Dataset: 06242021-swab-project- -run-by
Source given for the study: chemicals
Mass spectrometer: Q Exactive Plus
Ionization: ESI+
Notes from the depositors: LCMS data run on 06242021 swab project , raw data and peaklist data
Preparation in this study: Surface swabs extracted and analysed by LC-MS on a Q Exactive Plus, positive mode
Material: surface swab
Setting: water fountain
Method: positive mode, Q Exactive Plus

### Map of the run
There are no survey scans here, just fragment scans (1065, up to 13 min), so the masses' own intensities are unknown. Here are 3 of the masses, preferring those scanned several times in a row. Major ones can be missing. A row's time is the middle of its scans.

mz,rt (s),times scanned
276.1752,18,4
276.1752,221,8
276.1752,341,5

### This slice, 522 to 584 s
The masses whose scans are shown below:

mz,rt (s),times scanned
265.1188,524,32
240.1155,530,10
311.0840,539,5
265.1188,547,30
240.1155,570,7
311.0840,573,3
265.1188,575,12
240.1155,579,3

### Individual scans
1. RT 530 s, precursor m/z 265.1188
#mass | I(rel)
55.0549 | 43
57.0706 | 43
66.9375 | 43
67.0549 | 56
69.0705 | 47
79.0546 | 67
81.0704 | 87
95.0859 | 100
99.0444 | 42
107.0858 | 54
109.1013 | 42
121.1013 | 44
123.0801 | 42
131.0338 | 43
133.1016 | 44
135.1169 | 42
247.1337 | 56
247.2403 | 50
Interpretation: Tentative composition C13H17N2O4+.

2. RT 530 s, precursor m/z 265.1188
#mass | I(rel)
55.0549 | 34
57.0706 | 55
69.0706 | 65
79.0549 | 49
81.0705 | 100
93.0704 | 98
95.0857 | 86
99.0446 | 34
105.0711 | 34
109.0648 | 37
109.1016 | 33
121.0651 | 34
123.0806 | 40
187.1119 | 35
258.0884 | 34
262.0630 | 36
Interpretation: Tentative composition C13H17N2O4+.

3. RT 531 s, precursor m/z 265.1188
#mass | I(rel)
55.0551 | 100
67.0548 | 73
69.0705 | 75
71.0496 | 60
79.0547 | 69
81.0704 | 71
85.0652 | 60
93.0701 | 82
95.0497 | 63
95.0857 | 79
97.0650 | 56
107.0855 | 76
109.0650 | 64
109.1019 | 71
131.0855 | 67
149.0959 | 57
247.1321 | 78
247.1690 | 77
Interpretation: Tentative composition C13H17N2O4+.

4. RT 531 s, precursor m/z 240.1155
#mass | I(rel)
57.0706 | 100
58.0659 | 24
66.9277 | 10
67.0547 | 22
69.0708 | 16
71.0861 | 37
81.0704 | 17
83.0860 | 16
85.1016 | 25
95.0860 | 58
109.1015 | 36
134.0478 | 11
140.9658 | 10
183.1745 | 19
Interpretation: Tentative composition C13H19ClNO+.

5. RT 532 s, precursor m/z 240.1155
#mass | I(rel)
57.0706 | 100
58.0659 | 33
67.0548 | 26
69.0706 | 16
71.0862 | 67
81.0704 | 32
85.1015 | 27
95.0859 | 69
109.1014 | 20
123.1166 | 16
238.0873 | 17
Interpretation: Tentative composition C13H19ClNO+.

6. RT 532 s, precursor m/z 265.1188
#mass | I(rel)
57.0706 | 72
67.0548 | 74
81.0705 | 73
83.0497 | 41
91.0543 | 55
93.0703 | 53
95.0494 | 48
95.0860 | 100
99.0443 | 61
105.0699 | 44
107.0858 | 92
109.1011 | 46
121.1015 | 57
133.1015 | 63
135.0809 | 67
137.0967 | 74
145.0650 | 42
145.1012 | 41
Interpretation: Ion C13H17N2O4+, likely [M+H]+ of C13H16N2O4; structure open.

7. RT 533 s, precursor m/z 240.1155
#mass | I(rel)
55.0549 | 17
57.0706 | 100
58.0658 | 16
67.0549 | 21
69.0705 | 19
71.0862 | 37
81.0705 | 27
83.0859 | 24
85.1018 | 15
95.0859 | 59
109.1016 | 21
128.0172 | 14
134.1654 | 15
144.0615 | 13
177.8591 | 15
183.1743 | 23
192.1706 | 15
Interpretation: Tentative composition C13H19ClNO+.

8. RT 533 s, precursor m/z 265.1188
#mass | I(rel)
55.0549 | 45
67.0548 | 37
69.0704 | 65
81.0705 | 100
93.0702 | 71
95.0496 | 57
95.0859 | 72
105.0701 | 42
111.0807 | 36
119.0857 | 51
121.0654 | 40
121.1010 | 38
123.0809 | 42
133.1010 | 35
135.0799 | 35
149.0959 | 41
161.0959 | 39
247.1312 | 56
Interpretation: Tentative composition C13H17N2O4+.

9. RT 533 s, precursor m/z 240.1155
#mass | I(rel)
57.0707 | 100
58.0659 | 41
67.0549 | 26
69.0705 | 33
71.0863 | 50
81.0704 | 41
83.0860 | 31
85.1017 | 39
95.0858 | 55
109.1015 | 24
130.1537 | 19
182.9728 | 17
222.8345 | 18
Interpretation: Tentative composition C13H19ClNO+.

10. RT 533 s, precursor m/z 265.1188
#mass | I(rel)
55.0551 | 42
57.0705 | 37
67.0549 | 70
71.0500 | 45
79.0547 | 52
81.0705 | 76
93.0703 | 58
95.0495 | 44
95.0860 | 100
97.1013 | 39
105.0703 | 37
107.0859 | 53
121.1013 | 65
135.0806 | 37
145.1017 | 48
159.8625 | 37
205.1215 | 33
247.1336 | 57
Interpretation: Ion C13H17N2O4+, likely [M+H]+ of C13H16N2O4; structure open. This scan alone may not settle the call.

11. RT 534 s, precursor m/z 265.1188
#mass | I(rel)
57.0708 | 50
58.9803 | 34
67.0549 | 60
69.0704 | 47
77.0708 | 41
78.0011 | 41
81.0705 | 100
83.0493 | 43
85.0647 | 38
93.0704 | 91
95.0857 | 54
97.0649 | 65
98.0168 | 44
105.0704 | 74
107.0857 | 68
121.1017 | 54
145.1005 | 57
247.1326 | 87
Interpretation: Tentative composition C13H17N2O4+. This scan alone may not settle the call.

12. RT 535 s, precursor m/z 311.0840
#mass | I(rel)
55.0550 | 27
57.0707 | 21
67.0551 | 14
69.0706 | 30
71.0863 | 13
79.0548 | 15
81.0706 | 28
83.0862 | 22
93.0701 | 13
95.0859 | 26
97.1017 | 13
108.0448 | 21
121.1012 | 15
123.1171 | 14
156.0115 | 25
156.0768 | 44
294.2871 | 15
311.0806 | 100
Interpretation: Fragments with one fitting formula: 108.0448 C6H6NO+, 97.1017 C7H13+, 95.0859 C7H11+, 93.0701 C7H9+.

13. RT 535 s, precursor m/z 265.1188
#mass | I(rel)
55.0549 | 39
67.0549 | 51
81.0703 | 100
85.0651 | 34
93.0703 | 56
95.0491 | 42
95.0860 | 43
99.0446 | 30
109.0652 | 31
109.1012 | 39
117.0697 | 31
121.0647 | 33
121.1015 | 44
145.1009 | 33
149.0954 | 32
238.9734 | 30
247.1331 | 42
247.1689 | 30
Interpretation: Ion C13H17N2O4+, likely [M+H]+ of C13H16N2O4; structure open.

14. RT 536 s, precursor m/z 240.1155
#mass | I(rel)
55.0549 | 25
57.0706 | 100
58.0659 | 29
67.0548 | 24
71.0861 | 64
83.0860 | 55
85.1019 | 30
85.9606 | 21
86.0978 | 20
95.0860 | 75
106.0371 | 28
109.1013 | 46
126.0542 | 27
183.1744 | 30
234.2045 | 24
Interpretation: Tentative composition C13H19ClNO+.

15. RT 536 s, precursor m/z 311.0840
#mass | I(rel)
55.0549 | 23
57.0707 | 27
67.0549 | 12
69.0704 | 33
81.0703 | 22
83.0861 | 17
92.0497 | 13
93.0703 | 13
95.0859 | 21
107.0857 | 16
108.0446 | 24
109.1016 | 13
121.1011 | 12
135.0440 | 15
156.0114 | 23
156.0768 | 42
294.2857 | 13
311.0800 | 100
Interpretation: Fragments with one fitting formula: 109.1016 C8H13+, 108.0446 C6H6NO+, 107.0857 C8H11+, 95.0859 C7H11+, 81.0703 C6H9+.

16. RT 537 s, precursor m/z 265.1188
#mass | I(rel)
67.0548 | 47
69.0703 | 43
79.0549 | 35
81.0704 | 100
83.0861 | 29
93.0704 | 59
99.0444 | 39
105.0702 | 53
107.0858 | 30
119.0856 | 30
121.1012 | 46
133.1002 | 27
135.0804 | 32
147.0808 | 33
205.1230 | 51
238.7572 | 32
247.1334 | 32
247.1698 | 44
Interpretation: Tentative composition C13H17N2O4+.

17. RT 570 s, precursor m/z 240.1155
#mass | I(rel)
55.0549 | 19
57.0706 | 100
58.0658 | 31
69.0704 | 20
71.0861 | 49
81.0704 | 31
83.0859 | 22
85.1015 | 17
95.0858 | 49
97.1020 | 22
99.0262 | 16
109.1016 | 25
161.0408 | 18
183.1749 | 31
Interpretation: Tentative composition C13H19ClNO+.

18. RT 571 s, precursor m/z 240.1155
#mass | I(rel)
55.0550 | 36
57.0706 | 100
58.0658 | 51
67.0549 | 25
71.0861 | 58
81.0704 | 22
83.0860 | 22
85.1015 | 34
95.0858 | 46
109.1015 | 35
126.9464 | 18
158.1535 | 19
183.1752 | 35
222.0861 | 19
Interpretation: Tentative composition C13H19ClNO+.

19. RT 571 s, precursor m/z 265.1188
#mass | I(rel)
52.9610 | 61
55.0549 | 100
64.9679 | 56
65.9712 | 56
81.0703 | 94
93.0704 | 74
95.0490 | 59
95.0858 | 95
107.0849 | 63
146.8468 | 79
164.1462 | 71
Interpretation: Tentative composition C13H17N2O4+.
Structure candidates for C13H16N2O4 [M+H]+, most likely first: CCOC(=O)C1C(=O)C(=[N+]=[N-])C(=O)C2CCCCC21 (0.16); something else (0.84)

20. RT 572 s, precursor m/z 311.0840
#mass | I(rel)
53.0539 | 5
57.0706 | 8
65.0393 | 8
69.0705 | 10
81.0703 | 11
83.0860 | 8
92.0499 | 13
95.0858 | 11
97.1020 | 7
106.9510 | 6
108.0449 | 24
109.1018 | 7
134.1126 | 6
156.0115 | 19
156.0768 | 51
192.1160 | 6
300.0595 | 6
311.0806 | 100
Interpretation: [M+H]+ of C12H14N4O4S; a weak lead is Sulfadimethoxine, COc1cc(NS(=O)(=O)c2ccc(N)cc2)nc(OC)n1 or something close to it.
Structure candidates for C12H14N4O4S [M+H]+, most likely first: Sulfadimethoxine, COc1cc(NS(=O)(=O)c2ccc(N)cc2)nc(OC)n1 (0.23); Sulfadoxine, COc1ncnc(NS(=O)(=O)c2ccc(N)cc2)c1OC (0.06); something else (0.71)

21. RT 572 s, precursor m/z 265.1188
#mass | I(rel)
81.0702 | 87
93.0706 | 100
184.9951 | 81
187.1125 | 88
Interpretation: Tentative composition C13H17N2O4+.

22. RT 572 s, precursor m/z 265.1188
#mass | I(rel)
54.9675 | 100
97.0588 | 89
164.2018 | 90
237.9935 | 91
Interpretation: Tentative composition C13H17N2O4+. This scan alone may not settle the call.

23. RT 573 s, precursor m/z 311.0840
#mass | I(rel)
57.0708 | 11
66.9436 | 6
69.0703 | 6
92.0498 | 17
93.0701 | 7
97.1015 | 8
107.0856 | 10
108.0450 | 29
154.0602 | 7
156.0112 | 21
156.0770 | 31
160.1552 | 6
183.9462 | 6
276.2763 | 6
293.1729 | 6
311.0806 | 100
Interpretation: Fragments with one fitting formula: 107.0856 C8H11+, 97.1015 C7H13+, 93.0701 C7H9+, 92.0498 C6H6N+, 69.0703 C5H9+.

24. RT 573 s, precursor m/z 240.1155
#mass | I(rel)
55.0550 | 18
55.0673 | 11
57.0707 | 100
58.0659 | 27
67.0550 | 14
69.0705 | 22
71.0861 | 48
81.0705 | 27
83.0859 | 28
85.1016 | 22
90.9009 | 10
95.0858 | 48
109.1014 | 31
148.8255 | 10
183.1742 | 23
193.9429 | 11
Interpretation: Tentative composition C13H19ClNO+.

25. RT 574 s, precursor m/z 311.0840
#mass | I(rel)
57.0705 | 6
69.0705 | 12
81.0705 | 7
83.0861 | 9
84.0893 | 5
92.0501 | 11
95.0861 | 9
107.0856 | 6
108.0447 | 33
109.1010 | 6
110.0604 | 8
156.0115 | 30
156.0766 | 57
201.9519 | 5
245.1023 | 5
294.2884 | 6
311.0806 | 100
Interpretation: [M+H]+ of C12H14N4O4S; a weak lead is Sulfadimethoxine, COc1cc(NS(=O)(=O)c2ccc(N)cc2)nc(OC)n1 or something close to it.
Structure candidates for C12H14N4O4S [M+H]+, most likely first: Sulfadimethoxine, COc1cc(NS(=O)(=O)c2ccc(N)cc2)nc(OC)n1 (0.24); Sulfadoxine, COc1ncnc(NS(=O)(=O)c2ccc(N)cc2)c1OC (0.06); something else (0.70)

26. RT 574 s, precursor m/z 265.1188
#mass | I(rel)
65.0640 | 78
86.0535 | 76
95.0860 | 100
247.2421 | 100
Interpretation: Tentative composition C13H17N2O4+. This scan alone may not settle the call.

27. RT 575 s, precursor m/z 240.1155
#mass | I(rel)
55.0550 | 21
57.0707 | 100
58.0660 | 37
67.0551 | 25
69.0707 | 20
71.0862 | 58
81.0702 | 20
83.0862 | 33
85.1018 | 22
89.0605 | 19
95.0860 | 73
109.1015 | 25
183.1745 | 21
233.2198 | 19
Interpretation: Tentative composition C13H19ClNO+.

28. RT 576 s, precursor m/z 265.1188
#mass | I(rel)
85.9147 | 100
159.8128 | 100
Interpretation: Tentative composition C13H17N2O4+. This scan alone may not settle the call.

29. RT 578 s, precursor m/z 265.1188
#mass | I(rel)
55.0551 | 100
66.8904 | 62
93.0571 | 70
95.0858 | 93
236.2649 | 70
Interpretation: Tentative composition C13H17N2O4+.
Structure candidates for C13H16N2O4 [M+H]+, most likely first: 4-(cyclohexylamino)-3-nitrobenzoic acid, O=C(O)c1ccc(NC2CCCCC2)c([N+](=O)[O-])c1 (0.26); something else (0.74)

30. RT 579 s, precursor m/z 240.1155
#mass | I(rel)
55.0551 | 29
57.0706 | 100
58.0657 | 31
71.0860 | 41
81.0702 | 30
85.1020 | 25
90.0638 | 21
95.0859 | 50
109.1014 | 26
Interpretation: Tentative composition C13H19ClNO+.

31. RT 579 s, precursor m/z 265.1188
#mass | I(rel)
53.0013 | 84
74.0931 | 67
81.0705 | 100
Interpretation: Ion C13H17N2O4+, likely [M+H]+ of C13H16N2O4; structure open. This scan alone may not settle the call.

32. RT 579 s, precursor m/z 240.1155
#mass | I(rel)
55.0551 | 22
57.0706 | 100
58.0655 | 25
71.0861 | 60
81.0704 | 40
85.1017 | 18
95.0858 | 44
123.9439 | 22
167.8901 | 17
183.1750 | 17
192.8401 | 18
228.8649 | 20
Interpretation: Ion C13H19ClNO+, likely [M+H]+ of C13H18ClNO; structure open. This scan alone may not settle the call.

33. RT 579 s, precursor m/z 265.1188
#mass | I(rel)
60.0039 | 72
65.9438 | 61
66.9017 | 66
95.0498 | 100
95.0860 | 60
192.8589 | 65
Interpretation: Composition C13H17N2O4+; not identified further. This scan alone may not settle the call.

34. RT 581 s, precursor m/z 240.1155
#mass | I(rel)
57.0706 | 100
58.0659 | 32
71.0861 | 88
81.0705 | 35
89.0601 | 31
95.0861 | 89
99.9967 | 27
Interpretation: Ion C13H19ClNO+, likely [M+H]+ of C13H18ClNO; structure open. This scan alone may not settle the call.

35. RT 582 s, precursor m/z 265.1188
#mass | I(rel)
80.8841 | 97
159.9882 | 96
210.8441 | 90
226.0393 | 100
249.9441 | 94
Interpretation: Tentative composition C13H17N2O4+. This scan alone may not settle the call.

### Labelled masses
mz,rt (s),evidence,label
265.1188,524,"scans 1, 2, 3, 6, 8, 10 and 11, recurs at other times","probably C13H16N2O4 [M+H]+ (perhaps background, or a peak's tail)"
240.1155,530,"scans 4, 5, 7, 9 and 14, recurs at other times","tentatively C13H19ClNO+ (perhaps background, or a peak's tail)"
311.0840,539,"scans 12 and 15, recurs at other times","not assigned (perhaps background, or a peak's tail)"
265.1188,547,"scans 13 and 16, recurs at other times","probably C13H16N2O4 [M+H]+ (perhaps background, or a peak's tail)"
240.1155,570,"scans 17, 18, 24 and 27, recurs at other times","tentatively C13H19ClNO+ (perhaps background, or a peak's tail)"
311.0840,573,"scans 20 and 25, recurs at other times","tentatively Sulfadimethoxine or an isomer, C12H14N4O4S [M+H]+, often an added standard (perhaps background, or a peak's tail)"
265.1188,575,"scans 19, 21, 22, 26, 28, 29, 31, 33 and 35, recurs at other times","probably C13H16N2O4 [M+H]+ (perhaps background, or a peak's tail)"
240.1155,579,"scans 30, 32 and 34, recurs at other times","probably C13H18ClNO [M+H]+ (perhaps background, or a peak's tail)"